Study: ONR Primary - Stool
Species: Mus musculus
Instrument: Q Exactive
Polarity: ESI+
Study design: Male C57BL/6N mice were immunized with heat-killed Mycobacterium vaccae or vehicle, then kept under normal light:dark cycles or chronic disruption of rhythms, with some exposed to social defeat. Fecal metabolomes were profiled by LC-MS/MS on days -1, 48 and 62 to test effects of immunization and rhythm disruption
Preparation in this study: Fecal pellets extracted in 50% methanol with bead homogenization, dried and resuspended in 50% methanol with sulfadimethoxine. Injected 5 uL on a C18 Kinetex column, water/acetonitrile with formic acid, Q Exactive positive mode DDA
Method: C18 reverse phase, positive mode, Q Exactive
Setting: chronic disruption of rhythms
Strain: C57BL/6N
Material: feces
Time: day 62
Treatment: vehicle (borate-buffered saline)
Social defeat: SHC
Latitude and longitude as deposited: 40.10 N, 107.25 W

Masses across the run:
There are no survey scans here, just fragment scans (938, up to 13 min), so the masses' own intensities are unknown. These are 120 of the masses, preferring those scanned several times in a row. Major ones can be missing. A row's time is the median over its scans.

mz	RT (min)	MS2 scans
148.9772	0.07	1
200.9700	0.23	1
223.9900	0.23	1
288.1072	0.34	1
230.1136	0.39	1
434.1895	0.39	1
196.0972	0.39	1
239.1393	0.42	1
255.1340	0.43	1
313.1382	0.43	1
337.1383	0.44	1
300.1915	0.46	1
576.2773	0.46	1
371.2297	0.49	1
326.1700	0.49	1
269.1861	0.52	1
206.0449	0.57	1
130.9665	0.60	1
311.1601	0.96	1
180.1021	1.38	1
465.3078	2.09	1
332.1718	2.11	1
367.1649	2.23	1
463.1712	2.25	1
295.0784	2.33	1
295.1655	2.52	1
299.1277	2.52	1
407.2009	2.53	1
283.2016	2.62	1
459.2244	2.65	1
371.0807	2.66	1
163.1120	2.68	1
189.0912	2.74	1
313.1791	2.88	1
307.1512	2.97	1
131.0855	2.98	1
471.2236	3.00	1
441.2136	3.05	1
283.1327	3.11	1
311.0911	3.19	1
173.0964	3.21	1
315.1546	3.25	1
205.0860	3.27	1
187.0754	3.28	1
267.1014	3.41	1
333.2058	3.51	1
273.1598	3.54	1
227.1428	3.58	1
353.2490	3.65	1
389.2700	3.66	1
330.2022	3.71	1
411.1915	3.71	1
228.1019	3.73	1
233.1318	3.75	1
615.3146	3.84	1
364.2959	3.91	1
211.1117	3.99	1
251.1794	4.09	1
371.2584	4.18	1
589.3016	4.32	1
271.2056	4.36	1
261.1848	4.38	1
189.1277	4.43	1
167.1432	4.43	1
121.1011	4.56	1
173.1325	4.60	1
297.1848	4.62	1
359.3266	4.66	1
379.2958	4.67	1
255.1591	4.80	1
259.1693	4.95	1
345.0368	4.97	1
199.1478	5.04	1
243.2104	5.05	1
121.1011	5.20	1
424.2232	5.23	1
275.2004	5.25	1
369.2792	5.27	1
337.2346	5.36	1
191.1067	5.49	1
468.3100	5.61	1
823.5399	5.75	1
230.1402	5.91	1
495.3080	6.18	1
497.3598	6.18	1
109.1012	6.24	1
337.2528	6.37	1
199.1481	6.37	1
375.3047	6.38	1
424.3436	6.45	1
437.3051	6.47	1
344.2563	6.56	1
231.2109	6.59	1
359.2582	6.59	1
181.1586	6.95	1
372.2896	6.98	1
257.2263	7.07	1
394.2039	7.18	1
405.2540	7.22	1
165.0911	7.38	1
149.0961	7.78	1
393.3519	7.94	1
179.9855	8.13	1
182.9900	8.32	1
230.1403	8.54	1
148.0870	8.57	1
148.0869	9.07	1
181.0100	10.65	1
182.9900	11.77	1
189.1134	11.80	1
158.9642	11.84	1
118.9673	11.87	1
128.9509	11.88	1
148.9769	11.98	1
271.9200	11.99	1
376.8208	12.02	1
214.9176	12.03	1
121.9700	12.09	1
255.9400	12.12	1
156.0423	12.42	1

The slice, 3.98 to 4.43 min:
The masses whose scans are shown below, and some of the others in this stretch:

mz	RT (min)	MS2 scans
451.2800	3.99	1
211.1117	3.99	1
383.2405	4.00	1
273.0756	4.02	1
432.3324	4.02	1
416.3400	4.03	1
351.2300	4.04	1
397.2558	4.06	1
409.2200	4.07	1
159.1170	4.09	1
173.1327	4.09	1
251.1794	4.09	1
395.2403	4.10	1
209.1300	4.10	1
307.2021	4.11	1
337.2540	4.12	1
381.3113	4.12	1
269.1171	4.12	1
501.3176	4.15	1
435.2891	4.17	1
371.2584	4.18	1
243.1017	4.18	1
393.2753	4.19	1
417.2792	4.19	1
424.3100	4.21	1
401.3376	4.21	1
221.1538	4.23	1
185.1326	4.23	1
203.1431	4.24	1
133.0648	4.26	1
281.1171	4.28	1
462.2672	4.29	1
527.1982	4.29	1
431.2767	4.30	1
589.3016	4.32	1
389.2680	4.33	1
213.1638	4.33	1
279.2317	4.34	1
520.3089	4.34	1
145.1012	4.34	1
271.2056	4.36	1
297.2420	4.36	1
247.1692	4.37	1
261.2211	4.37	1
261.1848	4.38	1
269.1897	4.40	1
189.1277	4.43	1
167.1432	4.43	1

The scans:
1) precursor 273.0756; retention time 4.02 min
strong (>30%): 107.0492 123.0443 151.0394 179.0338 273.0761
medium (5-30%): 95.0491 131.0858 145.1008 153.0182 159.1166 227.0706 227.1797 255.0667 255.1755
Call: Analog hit: Dihydrodaidzein | O=C1c2ccc(O)cc2OCC1c1ccc(O)cc1 | [M+H]+ | delta +15.9949 | +O. Likely C15H12O5, observed as [M+H]+. The link is tentative.
Peak formulas, by exact mass:
  m/z 273.0761 C15H13O5+ precursor
  m/z 255.0667 C15H11O4+ (H2O lost)
  m/z 227.0706 C14H11O3+ (CH2O2 lost)
  m/z 179.0338 C9H7O4+ (C6H6O lost)
  m/z 153.0182 C7H5O4+
  m/z 151.0394 C8H7O3+
  m/z 123.0443 C7H7O2+
  m/z 107.0492 C7H7O+
  m/z 95.0491 C6H7O+

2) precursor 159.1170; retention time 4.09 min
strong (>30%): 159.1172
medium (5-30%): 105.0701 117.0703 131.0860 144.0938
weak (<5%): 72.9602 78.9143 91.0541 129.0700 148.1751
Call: The ion is C12H15+. (p = 1.00).
Peak formulas, by exact mass:
  m/z 159.1172 C12H15+ precursor
  m/z 144.0938 C11H12+•
  m/z 131.0860 C10H11+ (C2H4 lost)
  m/z 129.0700 C10H9+ (C2H6 lost)
  m/z 117.0703 C9H9+ (C3H6 lost)
  m/z 105.0701 C8H9+ (C4H6 lost)
  m/z 91.0541 C7H7+ (C5H8 lost)

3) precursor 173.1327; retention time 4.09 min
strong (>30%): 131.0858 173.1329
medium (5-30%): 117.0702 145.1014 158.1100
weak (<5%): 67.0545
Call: The ion is C13H17+. (p = 1.00).
Peak formulas, by exact mass:
  m/z 173.1329 C13H17+ precursor
  m/z 158.1100 C12H14+•
  m/z 145.1014 C11H13+ (C2H4 lost)
  m/z 131.0858 C10H11+ (C3H6 lost)
  m/z 117.0702 C9H9+ (C4H8 lost)
  m/z 67.0545 C5H7+
Ranked candidates:
  1,1,6-Trimethyl-1,2-dihydronaphthalene, Cc1ccc2c(c1)C=CCC2(C)C as [M+H]+ 0.19
  4,6,7-trimethyl-1,2,3,4-tetrahydronaphthalen-1-ol, Cc1cc2c(cc1C)C(O)CCC2C as [M+H-H2O]+ 0.09
  2,2,4,7-tetramethyl-1,3-dihydroinden-1-ol, Cc1ccc(C)c2c1CC(C)(C)C2O as [M+H-H2O]+ 0.05
  other 0.67

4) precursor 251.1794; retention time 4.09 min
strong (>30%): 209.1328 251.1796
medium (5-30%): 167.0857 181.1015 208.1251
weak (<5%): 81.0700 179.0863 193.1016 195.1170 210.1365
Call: The ion is C19H23+. (p = 1.00).
Peak formulas, by exact mass:
  m/z 251.1796 C19H23+ precursor
  m/z 209.1328 C16H17+ (C3H6 lost)
  m/z 193.1016 C15H13+ (C4H10 lost)
  m/z 181.1015 C14H13+ (C5H10 lost)
  m/z 167.0857 C13H11+ (C6H12 lost)

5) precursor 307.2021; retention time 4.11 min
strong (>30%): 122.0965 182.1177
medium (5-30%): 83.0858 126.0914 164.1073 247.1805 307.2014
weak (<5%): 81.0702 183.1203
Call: Tentative composition C17H27N2O3+. (p = 0.51).
Peak formulas, by exact mass:
  m/z 307.2014 C17H27N2O3+ precursor
  m/z 247.1805 C15H23N2O+ (C2H4O2 lost)
  m/z 182.1177 C10H16NO2+
  m/z 164.1073 C10H14NO+
  m/z 126.0914 C7H12NO+
  m/z 122.0965 C8H12N+
  m/z 83.0858 C6H11+

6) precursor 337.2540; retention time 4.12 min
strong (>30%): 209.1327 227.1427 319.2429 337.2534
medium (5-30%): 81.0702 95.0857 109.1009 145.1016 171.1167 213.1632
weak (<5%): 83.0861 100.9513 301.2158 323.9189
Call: Tentative composition C24H33O+. (p = 0.84).
Peak formulas, by exact mass:
  m/z 337.2534 C24H33O+ precursor
  m/z 319.2429 C24H31+ (H2O lost)
  m/z 227.1427 C16H19O+
  m/z 213.1632 C16H21+
  m/z 209.1327 C16H17+
  m/z 171.1167 C13H15+
  m/z 145.1016 C11H13+
  m/z 109.1009 C8H13+
  m/z 95.0857 C7H11+
  m/z 83.0861 C6H11+
  m/z 81.0702 C6H9+

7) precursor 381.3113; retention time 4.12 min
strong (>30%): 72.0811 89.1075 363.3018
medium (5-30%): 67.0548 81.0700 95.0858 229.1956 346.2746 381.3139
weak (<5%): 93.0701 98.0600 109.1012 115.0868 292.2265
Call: Ion C22H41N2O3+, likely [M+H]+ of C22H40N2O3; structure open. (p = 0.81).
Peak formulas, by exact mass:
  m/z 381.3139 C22H41N2O3+ precursor
  m/z 363.3018 C22H39N2O2+ (H2O lost)
  m/z 346.2746 C22H36NO2+ (H2O + NH3 lost)
  m/z 98.0600 C5H8NO+
  m/z 95.0858 C7H11+
  m/z 89.1075 C4H13N2+
  m/z 81.0700 C6H9+
  m/z 72.0811 C4H10N+
  m/z 67.0548 C5H7+
Ranked candidates for C22H40N2O3 [M+H]+:
  CCCCCC(O)C=CC1CCC(=O)C1CCCCC(=O)NCCCCN (in silico) 0.11
  other 0.89

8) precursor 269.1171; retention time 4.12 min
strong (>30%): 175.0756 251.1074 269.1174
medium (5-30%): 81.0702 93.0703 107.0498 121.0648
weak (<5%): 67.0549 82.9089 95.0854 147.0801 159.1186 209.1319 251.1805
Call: The ion is C17H17O3+. (p = 1.00).
Peak formulas, by exact mass:
  m/z 269.1174 C17H17O3+ precursor
  m/z 251.1074 C17H15O2+ (H2O lost)
  m/z 175.0756 C11H11O2+ (C6H6O lost)
  m/z 147.0801 C10H11O+
  m/z 121.0648 C8H9O+
  m/z 107.0498 C7H7O+
  m/z 93.0703 C7H9+
  m/z 81.0702 C6H9+
  m/z 67.0549 C5H7+

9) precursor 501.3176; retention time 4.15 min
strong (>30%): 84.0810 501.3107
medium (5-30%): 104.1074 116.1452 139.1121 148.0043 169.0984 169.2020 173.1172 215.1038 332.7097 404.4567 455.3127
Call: Neutral losses: CH2O2 to 455.3127. Fragments with one fitting formula: 139.1121 C9H15O+, 104.1074 C5H14NO+, 84.0810 C5H10N+. No formula scored well. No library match.

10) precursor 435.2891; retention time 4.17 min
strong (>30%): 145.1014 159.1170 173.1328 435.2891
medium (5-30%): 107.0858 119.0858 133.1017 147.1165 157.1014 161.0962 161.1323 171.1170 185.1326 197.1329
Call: The ion is C29H39O3+. (p = 0.99).
Peak formulas, by exact mass:
  m/z 435.2891 C29H39O3+ precursor
  m/z 197.1329 C15H17+
  m/z 185.1326 C14H17+
  m/z 173.1328 C13H17+
  m/z 171.1170 C13H15+
  m/z 161.1323 C12H17+
  m/z 161.0962 C11H13O+
  m/z 159.1170 C12H15+
  m/z 157.1014 C12H13+
  m/z 147.1165 C11H15+
  m/z 145.1014 C11H13+
  m/z 133.1017 C10H13+
  m/z 119.0858 C9H11+
  m/z 107.0858 C8H11+

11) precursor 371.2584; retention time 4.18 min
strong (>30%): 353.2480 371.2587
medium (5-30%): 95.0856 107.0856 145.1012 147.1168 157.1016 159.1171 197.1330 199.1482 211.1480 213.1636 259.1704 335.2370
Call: The ion is C24H35O3+. (p = 1.00). Class: Steroids and steroid derivatives.
Peak formulas, by exact mass:
  m/z 371.2587 C24H35O3+ precursor
  m/z 353.2480 C24H33O2+ (H2O lost)
  m/z 335.2370 C24H31O+ (2 H2O lost)
  m/z 259.1704 C17H23O2+
  m/z 213.1636 C16H21+
  m/z 211.1480 C16H19+
  m/z 199.1482 C15H19+
  m/z 197.1330 C15H17+
  m/z 159.1171 C12H15+
  m/z 157.1016 C12H13+
  m/z 147.1168 C11H15+
  m/z 145.1012 C11H13+
  m/z 107.0856 C8H11+
  m/z 95.0856 C7H11+

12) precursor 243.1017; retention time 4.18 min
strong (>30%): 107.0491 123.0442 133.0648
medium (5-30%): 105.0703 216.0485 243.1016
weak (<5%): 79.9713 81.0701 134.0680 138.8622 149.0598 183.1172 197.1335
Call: Level 2: Equol | C15H14O3 | [M+H]+ | Oc1ccc(C2COc3cc(O)ccc3C2)cc1. Compound class: Phenylpropanoids and polyketides / Isoflavonoids.
Peak formulas, by exact mass:
  m/z 243.1016 C15H15O3+ precursor
  m/z 149.0598 C9H9O2+ (C6H6O lost)
  m/z 133.0648 C9H9O+
  m/z 123.0442 C7H7O2+
  m/z 107.0491 C7H7O+ hydroxybenzyl
  m/z 105.0703 C8H9+

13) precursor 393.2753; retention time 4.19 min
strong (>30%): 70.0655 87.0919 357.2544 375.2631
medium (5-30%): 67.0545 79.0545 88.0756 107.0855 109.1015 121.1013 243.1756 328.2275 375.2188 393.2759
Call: Ion C22H37N2O4+, likely [M+H]+ of C22H36N2O4; structure open. (p = 0.84).
Peak formulas, by exact mass:
  m/z 393.2759 C22H37N2O4+ precursor
  m/z 375.2631 C22H35N2O3+ (H2O lost)
  m/z 357.2544 C22H33N2O2+ (2 H2O lost)
  m/z 328.2275 C21H30NO2+
  m/z 243.1756 C17H23O+
  m/z 121.1013 C9H13+
  m/z 109.1015 C8H13+
  m/z 107.0855 C8H11+
  m/z 88.0756 C4H10NO+
  m/z 87.0919 C4H11N2+
  m/z 79.0545 C6H7+
  m/z 70.0655 C4H8N+
  m/z 67.0545 C5H7+

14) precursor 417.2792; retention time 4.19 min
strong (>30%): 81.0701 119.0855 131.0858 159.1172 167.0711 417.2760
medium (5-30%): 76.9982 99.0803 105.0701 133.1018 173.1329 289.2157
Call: Tentative composition C29H37O2+. (p = 0.56).
Peak formulas, by exact mass:
  m/z 417.2760 C29H37O2+ precursor
  m/z 289.2157 C19H29O2+
  m/z 173.1329 C13H17+
  m/z 159.1172 C12H15+
  m/z 133.1018 C10H13+
  m/z 131.0858 C10H11+
  m/z 119.0855 C9H11+
  m/z 105.0701 C8H9+
  m/z 99.0803 C6H11O+
  m/z 81.0701 C6H9+
Ranked candidates for C29H36O2 [M+H]+:
  CC(=O)OC1CCC2(C)C(CCC3C4=C(CCC32)C(C)(C#Cc2ccccc2)CC4)C1 0.38
  other 0.62

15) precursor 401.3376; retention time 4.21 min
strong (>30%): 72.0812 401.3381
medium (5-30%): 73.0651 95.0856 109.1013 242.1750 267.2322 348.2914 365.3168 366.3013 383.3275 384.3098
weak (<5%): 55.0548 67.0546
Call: Ion C22H45N2O4+, likely [M+H]+ of C22H44N2O4; structure open. (p = 0.97).
Peak formulas, by exact mass:
  m/z 401.3381 C22H45N2O4+ precursor
  m/z 384.3098 C22H42NO4+ (NH3 lost)
  m/z 383.3275 C22H43N2O3+ (H2O lost)
  m/z 366.3013 C22H40NO3+ (H2O + NH3 lost)
  m/z 365.3168 C22H41N2O2+ (2 H2O lost)
  m/z 348.2914 C22H38NO2+ (2 H2O + NH3 lost)
  m/z 267.2322 C17H31O2+
  m/z 242.1750 C13H24NO3+
  m/z 109.1013 C8H13+
  m/z 95.0856 C7H11+
  m/z 73.0651 C4H9O+
  m/z 72.0812 C4H10N+
  m/z 67.0546 C5H7+
  m/z 55.0548 C4H7+

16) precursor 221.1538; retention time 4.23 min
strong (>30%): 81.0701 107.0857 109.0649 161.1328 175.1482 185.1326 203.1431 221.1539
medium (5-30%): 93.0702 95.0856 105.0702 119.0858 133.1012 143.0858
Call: The ion is C14H21O2+. (p = 0.99).
Peak formulas, by exact mass:
  m/z 221.1539 C14H21O2+ precursor
  m/z 203.1431 C14H19O+ (H2O lost)
  m/z 185.1326 C14H17+ (2 H2O lost)
  m/z 175.1482 C13H19+ (CH2O2 lost)
  m/z 161.1328 C12H17+ (C2H4O2 lost)
  m/z 143.0858 C11H11+
  m/z 133.1012 C10H13+ (C4H8O2 lost)
  m/z 119.0858 C9H11+
  m/z 109.0649 C7H9O+
  m/z 107.0857 C8H11+
  m/z 105.0702 C8H9+
  m/z 95.0856 C7H11+
  m/z 93.0702 C7H9+
  m/z 81.0701 C6H9+

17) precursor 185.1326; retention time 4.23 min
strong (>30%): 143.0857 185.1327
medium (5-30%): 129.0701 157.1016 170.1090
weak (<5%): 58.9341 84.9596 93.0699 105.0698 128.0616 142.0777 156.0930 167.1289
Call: The ion is C14H17+. (p = 1.00).
Peak formulas, by exact mass:
  m/z 185.1327 C14H17+ precursor
  m/z 170.1090 C13H14+•
  m/z 157.1016 C12H13+ (C2H4 lost)
  m/z 143.0857 C11H11+ (C3H6 lost)
  m/z 129.0701 C10H9+ (C4H8 lost)
  m/z 105.0698 C8H9+ (C6H8 lost)
  m/z 93.0699 C7H9+ (C7H8 lost)

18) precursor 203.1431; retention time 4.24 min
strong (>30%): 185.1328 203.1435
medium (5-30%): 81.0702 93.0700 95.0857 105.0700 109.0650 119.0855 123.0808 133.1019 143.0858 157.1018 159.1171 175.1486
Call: The ion is C14H19O+. (p = 1.00).
Peak formulas, by exact mass:
  m/z 203.1435 C14H19O+ precursor
  m/z 185.1328 C14H17+ (H2O lost)
  m/z 175.1486 C13H19+ (CO lost)
  m/z 159.1171 C12H15+ (C2H4O lost)
  m/z 157.1018 C12H13+ (C2H6O lost)
  m/z 143.0858 C11H11+ (C3H8O lost)
  m/z 133.1019 C10H13+ (C4H6O lost)
  m/z 123.0808 C8H11O+ (C6H8 lost)
  m/z 119.0855 C9H11+ (C5H8O lost)
  m/z 109.0650 C7H9O+ (C7H10 lost)
  m/z 105.0700 C8H9+ (C6H10O lost)
  m/z 95.0857 C7H11+
  m/z 93.0700 C7H9+
  m/z 81.0702 C6H9+

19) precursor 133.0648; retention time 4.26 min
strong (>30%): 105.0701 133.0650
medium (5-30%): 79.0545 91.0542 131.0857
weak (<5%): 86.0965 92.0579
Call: The ion is C9H9O+. (p = 1.00).
Peak formulas, by exact mass:
  m/z 133.0650 C9H9O+ precursor
  m/z 105.0701 C8H9+ (CO lost)
  m/z 91.0542 C7H7+ (C2H2O lost)
  m/z 79.0545 C6H7+ (C3H2O lost)

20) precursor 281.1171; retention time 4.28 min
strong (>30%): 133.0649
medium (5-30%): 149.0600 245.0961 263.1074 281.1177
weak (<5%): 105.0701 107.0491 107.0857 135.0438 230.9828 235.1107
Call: The ion is C18H17O3+. (p = 0.98). Class: Furanoid lignans.
Peak formulas, by exact mass:
  m/z 281.1177 C18H17O3+ precursor
  m/z 263.1074 C18H15O2+ (H2O lost)
  m/z 245.0961 C18H13O+ (2 H2O lost)
  m/z 149.0600 C9H9O2+
  m/z 133.0649 C9H9O+

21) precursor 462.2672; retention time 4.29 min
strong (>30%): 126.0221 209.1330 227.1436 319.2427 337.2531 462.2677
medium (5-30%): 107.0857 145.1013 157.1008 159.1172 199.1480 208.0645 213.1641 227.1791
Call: Tentative composition C26H40NO4S+. (p = 0.64).
Peak formulas, by exact mass:
  m/z 462.2677 C26H40NO4S+ precursor
  m/z 337.2531 C24H33O+
  m/z 319.2427 C24H31+
  m/z 227.1791 C17H23+
  m/z 227.1436 C16H19O+
  m/z 213.1641 C16H21+
  m/z 209.1330 C16H17+
  m/z 208.0645 C7H14NO4S+
  m/z 199.1480 C15H19+
  m/z 159.1172 C12H15+
  m/z 157.1008 C12H13+
  m/z 145.1013 C11H13+
  m/z 126.0221 C2H8NO3S+
  m/z 107.0857 C8H11+

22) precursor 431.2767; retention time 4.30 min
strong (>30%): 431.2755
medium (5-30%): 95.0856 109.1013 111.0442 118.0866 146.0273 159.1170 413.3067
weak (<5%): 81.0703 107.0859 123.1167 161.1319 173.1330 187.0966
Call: Ion C24H40NaO5+, likely [M+Na]+ of C24H40O5; structure open. (p = 0.72). Class: Steroids and steroid derivatives. This ion alone may not settle the call.
Peak formulas, by exact mass:
  m/z 431.2755 C24H40NaO5+ precursor
  m/z 187.0966 C9H15O4+
  m/z 173.1330 C13H17+
  m/z 161.1319 C12H17+
  m/z 159.1170 C12H15+
  m/z 123.1167 C9H15+
  m/z 111.0442 C6H7O2+
  m/z 109.1013 C8H13+
  m/z 107.0859 C8H11+
  m/z 95.0856 C7H11+
  m/z 81.0703 C6H9+

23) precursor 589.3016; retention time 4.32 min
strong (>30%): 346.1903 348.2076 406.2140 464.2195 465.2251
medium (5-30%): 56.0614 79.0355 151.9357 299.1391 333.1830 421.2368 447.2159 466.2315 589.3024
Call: Ion C33H41N4O6+, likely [M+H]+ of C33H40N4O6; structure open. (p = 0.83). Class: Tetrapyrroles and derivatives.
Peak formulas, by exact mass:
  m/z 589.3024 C33H41N4O6+ precursor
  m/z 465.2251 C26H31N3O5+•
  m/z 464.2195 C26H30N3O5+
  m/z 421.2368 C27H33O4+
  m/z 406.2140 C24H28N3O3+
  m/z 348.2076 C22H26N3O+
  m/z 346.1903 C22H24N3O+
  m/z 333.1830 C21H23N3O+•
  m/z 299.1391 C17H19N2O3+
Ranked candidates for C33H40N4O6 [M+H]+:
  CC=C1C(=CC2=NC(=Cc3[nH]c(CC4NC(=O)C(CC)=C4C)c(C)c3CCC(=O)O)C(CCC(=O)O)=C2C)NC(=O)C1C (in silico) 0.10
  other 0.90

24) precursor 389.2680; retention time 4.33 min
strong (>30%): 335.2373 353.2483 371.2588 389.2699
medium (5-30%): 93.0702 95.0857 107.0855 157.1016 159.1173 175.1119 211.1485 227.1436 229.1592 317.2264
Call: The ion is C24H37O4+. (p = 1.00). Class: Steroids and steroid derivatives.
Peak formulas, by exact mass:
  m/z 389.2699 C24H37O4+ precursor
  m/z 371.2588 C24H35O3+ (H2O lost)
  m/z 353.2483 C24H33O2+ (2 H2O lost)
  m/z 335.2373 C24H31O+ (3 H2O lost)
  m/z 317.2264 C24H29+
  m/z 229.1592 C16H21O+
  m/z 227.1436 C16H19O+
  m/z 211.1485 C16H19+
  m/z 175.1119 C12H15O+
  m/z 159.1173 C12H15+
  m/z 157.1016 C12H13+
  m/z 107.0855 C8H11+
  m/z 95.0857 C7H11+
  m/z 93.0702 C7H9+

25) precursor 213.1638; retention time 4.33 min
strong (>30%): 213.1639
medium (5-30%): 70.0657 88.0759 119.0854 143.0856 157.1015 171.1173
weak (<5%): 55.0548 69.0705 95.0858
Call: Level 4: C16H21+.
Peak formulas, by exact mass:
  m/z 213.1639 C16H21+ precursor
  m/z 171.1173 C13H15+ (C3H6 lost)
  m/z 157.1015 C12H13+ (C4H8 lost)
  m/z 143.0856 C11H11+ (C5H10 lost)
  m/z 119.0854 C9H11+ (C7H10 lost)
  m/z 95.0858 C7H11+
  m/z 69.0705 C5H9+
  m/z 55.0548 C4H7+

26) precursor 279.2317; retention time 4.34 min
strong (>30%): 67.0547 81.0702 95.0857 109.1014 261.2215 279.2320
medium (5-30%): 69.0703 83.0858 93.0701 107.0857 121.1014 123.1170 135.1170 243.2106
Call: The ion is C18H31O2+. (p = 1.00). Class: Fatty Acyls.
Peak formulas, by exact mass:
  m/z 279.2320 C18H31O2+ precursor
  m/z 261.2215 C18H29O+ (H2O lost)
  m/z 243.2106 C18H27+ (2 H2O lost)
  m/z 135.1170 C10H15+
  m/z 123.1170 C9H15+
  m/z 121.1014 C9H13+
  m/z 109.1014 C8H13+
  m/z 107.0857 C8H11+
  m/z 95.0857 C7H11+
  m/z 93.0701 C7H9+
  m/z 83.0858 C6H11+
  m/z 81.0702 C6H9+
  m/z 69.0703 C5H9+
  m/z 67.0547 C5H7+

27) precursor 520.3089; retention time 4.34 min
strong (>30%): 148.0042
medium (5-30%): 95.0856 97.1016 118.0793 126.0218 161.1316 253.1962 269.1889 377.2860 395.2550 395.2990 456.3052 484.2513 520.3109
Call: Tentative composition C27H47NNaO5S+. A better scan would help confirm this. (p = 0.70).
Peak formulas, by exact mass:
  m/z 520.3109 C27H47NNaO5S+ precursor
  m/z 395.2990 C24H43O2S+
  m/z 269.1889 C17H26NaO+
  m/z 148.0042 C2H7NNaO3S+
  m/z 126.0218 C2H8NO3S+
  m/z 97.1016 C7H13+
  m/z 95.0856 C7H11+

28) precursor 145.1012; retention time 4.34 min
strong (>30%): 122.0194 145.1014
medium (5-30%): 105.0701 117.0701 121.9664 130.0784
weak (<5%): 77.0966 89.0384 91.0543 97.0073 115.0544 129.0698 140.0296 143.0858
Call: The ion is C11H13+.

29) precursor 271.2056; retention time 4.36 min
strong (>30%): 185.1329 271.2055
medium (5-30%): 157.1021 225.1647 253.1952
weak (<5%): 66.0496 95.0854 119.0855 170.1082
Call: The ion is C19H27O+. (p = 0.99).
Peak formulas, by exact mass:
  m/z 271.2055 C19H27O+ precursor
  m/z 253.1952 C19H25+ (H2O lost)
  m/z 225.1647 C17H21+ (C2H6O lost)
  m/z 185.1329 C14H17+ (C5H10O lost)
  m/z 157.1021 C12H13+
  m/z 119.0855 C9H11+
  m/z 95.0854 C7H11+

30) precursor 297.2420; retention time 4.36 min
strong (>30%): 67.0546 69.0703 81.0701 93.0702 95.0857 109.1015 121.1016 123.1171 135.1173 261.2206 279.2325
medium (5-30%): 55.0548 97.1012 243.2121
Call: A weak lead: FA 18:1;O2, C18H34O4, [M+H-H2O]+. (p = 0.55).
Peak formulas, by exact mass:
  m/z 279.2325 C18H31O2+ (H2O lost)
  m/z 261.2206 C18H29O+ (2 H2O lost)
  m/z 243.2121 C18H27+ (3 H2O lost)
  m/z 135.1173 C10H15+
  m/z 123.1171 C9H15+
  m/z 121.1016 C9H13+
  m/z 109.1015 C8H13+
  m/z 97.1012 C7H13+
  m/z 95.0857 C7H11+
  m/z 93.0702 C7H9+
  m/z 81.0701 C6H9+
  m/z 69.0703 C5H9+
  m/z 67.0546 C5H7+
  m/z 55.0548 C4H7+

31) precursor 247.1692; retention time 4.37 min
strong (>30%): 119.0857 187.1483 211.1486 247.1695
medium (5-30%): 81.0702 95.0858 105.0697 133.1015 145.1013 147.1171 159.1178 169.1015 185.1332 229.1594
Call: The ion is C16H23O2+. (p = 1.00).
Peak formulas, by exact mass:
  m/z 247.1695 C16H23O2+ precursor
  m/z 229.1594 C16H21O+ (H2O lost)
  m/z 211.1486 C16H19+ (2 H2O lost)
  m/z 187.1483 C14H19+ (C2H4O2 lost)
  m/z 185.1332 C14H17+ (C2H6O2 lost)
  m/z 169.1015 C13H13+
  m/z 159.1178 C12H15+ (C4H8O2 lost)
  m/z 147.1171 C11H15+
  m/z 145.1013 C11H13+
  m/z 133.1015 C10H13+
  m/z 119.0857 C9H11+
  m/z 105.0697 C8H9+
  m/z 95.0858 C7H11+
  m/z 81.0702 C6H9+

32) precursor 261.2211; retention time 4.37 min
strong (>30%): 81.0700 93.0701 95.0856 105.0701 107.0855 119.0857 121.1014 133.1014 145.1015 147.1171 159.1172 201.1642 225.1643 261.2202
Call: The ion is C18H29O+. (p = 1.00).
Peak formulas, by exact mass:
  m/z 261.2202 C18H29O+ precursor
  m/z 201.1642 C15H21+ (C3H8O lost)
  m/z 159.1172 C12H15+
  m/z 147.1171 C11H15+
  m/z 145.1015 C11H13+
  m/z 133.1014 C10H13+
  m/z 121.1014 C9H13+
  m/z 119.0857 C9H11+
  m/z 107.0855 C8H11+
  m/z 105.0701 C8H9+
  m/z 95.0856 C7H11+
  m/z 93.0701 C7H9+
  m/z 81.0700 C6H9+

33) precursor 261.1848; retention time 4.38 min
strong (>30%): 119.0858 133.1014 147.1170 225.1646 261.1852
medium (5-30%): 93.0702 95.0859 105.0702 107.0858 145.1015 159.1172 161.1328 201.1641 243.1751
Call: The ion is C17H25O2+. (p = 1.00).
Peak formulas, by exact mass:
  m/z 261.1852 C17H25O2+ precursor
  m/z 243.1751 C17H23O+ (H2O lost)
  m/z 225.1646 C17H21+ (2 H2O lost)
  m/z 201.1641 C15H21+ (C2H4O2 lost)
  m/z 161.1328 C12H17+
  m/z 159.1172 C12H15+
  m/z 147.1170 C11H15+
  m/z 145.1015 C11H13+
  m/z 133.1014 C10H13+
  m/z 119.0858 C9H11+
  m/z 107.0858 C8H11+
  m/z 105.0702 C8H9+
  m/z 95.0859 C7H11+
  m/z 93.0702 C7H9+

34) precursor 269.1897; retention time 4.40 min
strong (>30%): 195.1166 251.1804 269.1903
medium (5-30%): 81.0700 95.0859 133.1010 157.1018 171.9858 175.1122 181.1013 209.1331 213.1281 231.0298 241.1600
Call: The ion is C19H25O+. (p = 0.99).
Peak formulas, by exact mass:
  m/z 269.1903 C19H25O+ precursor
  m/z 251.1804 C19H23+ (H2O lost)
  m/z 241.1600 C17H21O+ (C2H4 lost)
  m/z 213.1281 C15H17O+ (C4H8 lost)
  m/z 209.1331 C16H17+ (C3H8O lost)
  m/z 195.1166 C15H15+ (C4H10O lost)
  m/z 181.1013 C14H13+ (C5H12O lost)
  m/z 175.1122 C12H15O+ (C7H10 lost)
  m/z 157.1018 C12H13+
  m/z 133.1010 C10H13+
  m/z 95.0859 C7H11+
  m/z 81.0700 C6H9+

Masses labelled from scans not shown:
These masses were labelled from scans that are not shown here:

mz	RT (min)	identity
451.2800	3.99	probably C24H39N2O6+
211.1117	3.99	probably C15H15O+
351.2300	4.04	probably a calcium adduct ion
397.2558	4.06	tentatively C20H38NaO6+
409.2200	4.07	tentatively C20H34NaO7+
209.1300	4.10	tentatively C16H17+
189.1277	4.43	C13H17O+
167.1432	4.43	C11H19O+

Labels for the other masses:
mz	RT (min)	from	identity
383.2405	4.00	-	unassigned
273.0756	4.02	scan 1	probably C15H12O5 [M+H]+
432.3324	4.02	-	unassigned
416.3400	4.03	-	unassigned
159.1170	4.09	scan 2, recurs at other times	C12H15+ (perhaps background, or a peak's tail)
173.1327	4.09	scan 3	C13H17+
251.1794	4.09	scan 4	C19H23+
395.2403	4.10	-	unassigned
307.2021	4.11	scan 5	tentatively C17H27N2O3+
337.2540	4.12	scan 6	tentatively C24H33O+
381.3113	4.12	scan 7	probably C22H40N2O3 [M+H]+
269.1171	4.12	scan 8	C17H17O3+
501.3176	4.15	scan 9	unassigned
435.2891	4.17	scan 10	C29H39O3+
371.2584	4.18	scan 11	C24H35O3+
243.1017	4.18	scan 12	putatively Equol, C15H14O3 [M+H]+
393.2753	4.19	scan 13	probably C22H36N2O4 [M+H]+
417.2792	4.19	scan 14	tentatively C29H37O2+
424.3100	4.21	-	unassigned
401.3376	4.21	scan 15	probably C22H44N2O4 [M+H]+
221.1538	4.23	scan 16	C14H21O2+
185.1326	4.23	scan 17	C14H17+
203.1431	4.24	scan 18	C14H19O+
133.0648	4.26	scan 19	C9H9O+
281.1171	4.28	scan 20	C18H17O3+
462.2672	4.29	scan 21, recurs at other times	tentatively C26H40NO4S+ (perhaps background, or a peak's tail)
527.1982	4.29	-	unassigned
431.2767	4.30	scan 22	probably C24H40O5 [M+Na]+
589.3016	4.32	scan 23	probably C33H40N4O6 [M+H]+
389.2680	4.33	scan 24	C24H37O4+
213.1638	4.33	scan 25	C16H21+
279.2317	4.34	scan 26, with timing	probably [M+H-2H2O]+ of the molecule that gives 297.2420 (tentatively FA 18:1;O2)
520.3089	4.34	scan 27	tentatively C27H47NNaO5S+
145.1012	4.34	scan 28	probably C11H13+
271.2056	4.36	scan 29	C19H27O+
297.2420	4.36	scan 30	tentatively FA 18:1;O2, C18H34O4 [M+H-H2O]+
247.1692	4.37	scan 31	C16H23O2+
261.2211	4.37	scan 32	C18H29O+
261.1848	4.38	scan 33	C17H25O2+
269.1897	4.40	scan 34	C19H25O+

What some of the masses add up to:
- At 4.36 min, 2 masses probably come from one molecule, tentatively FA 18:1;O2 (C18H34O4): 297.2420 [M+H-H2O]+ and 279.2317 [M+H-2H2O]+.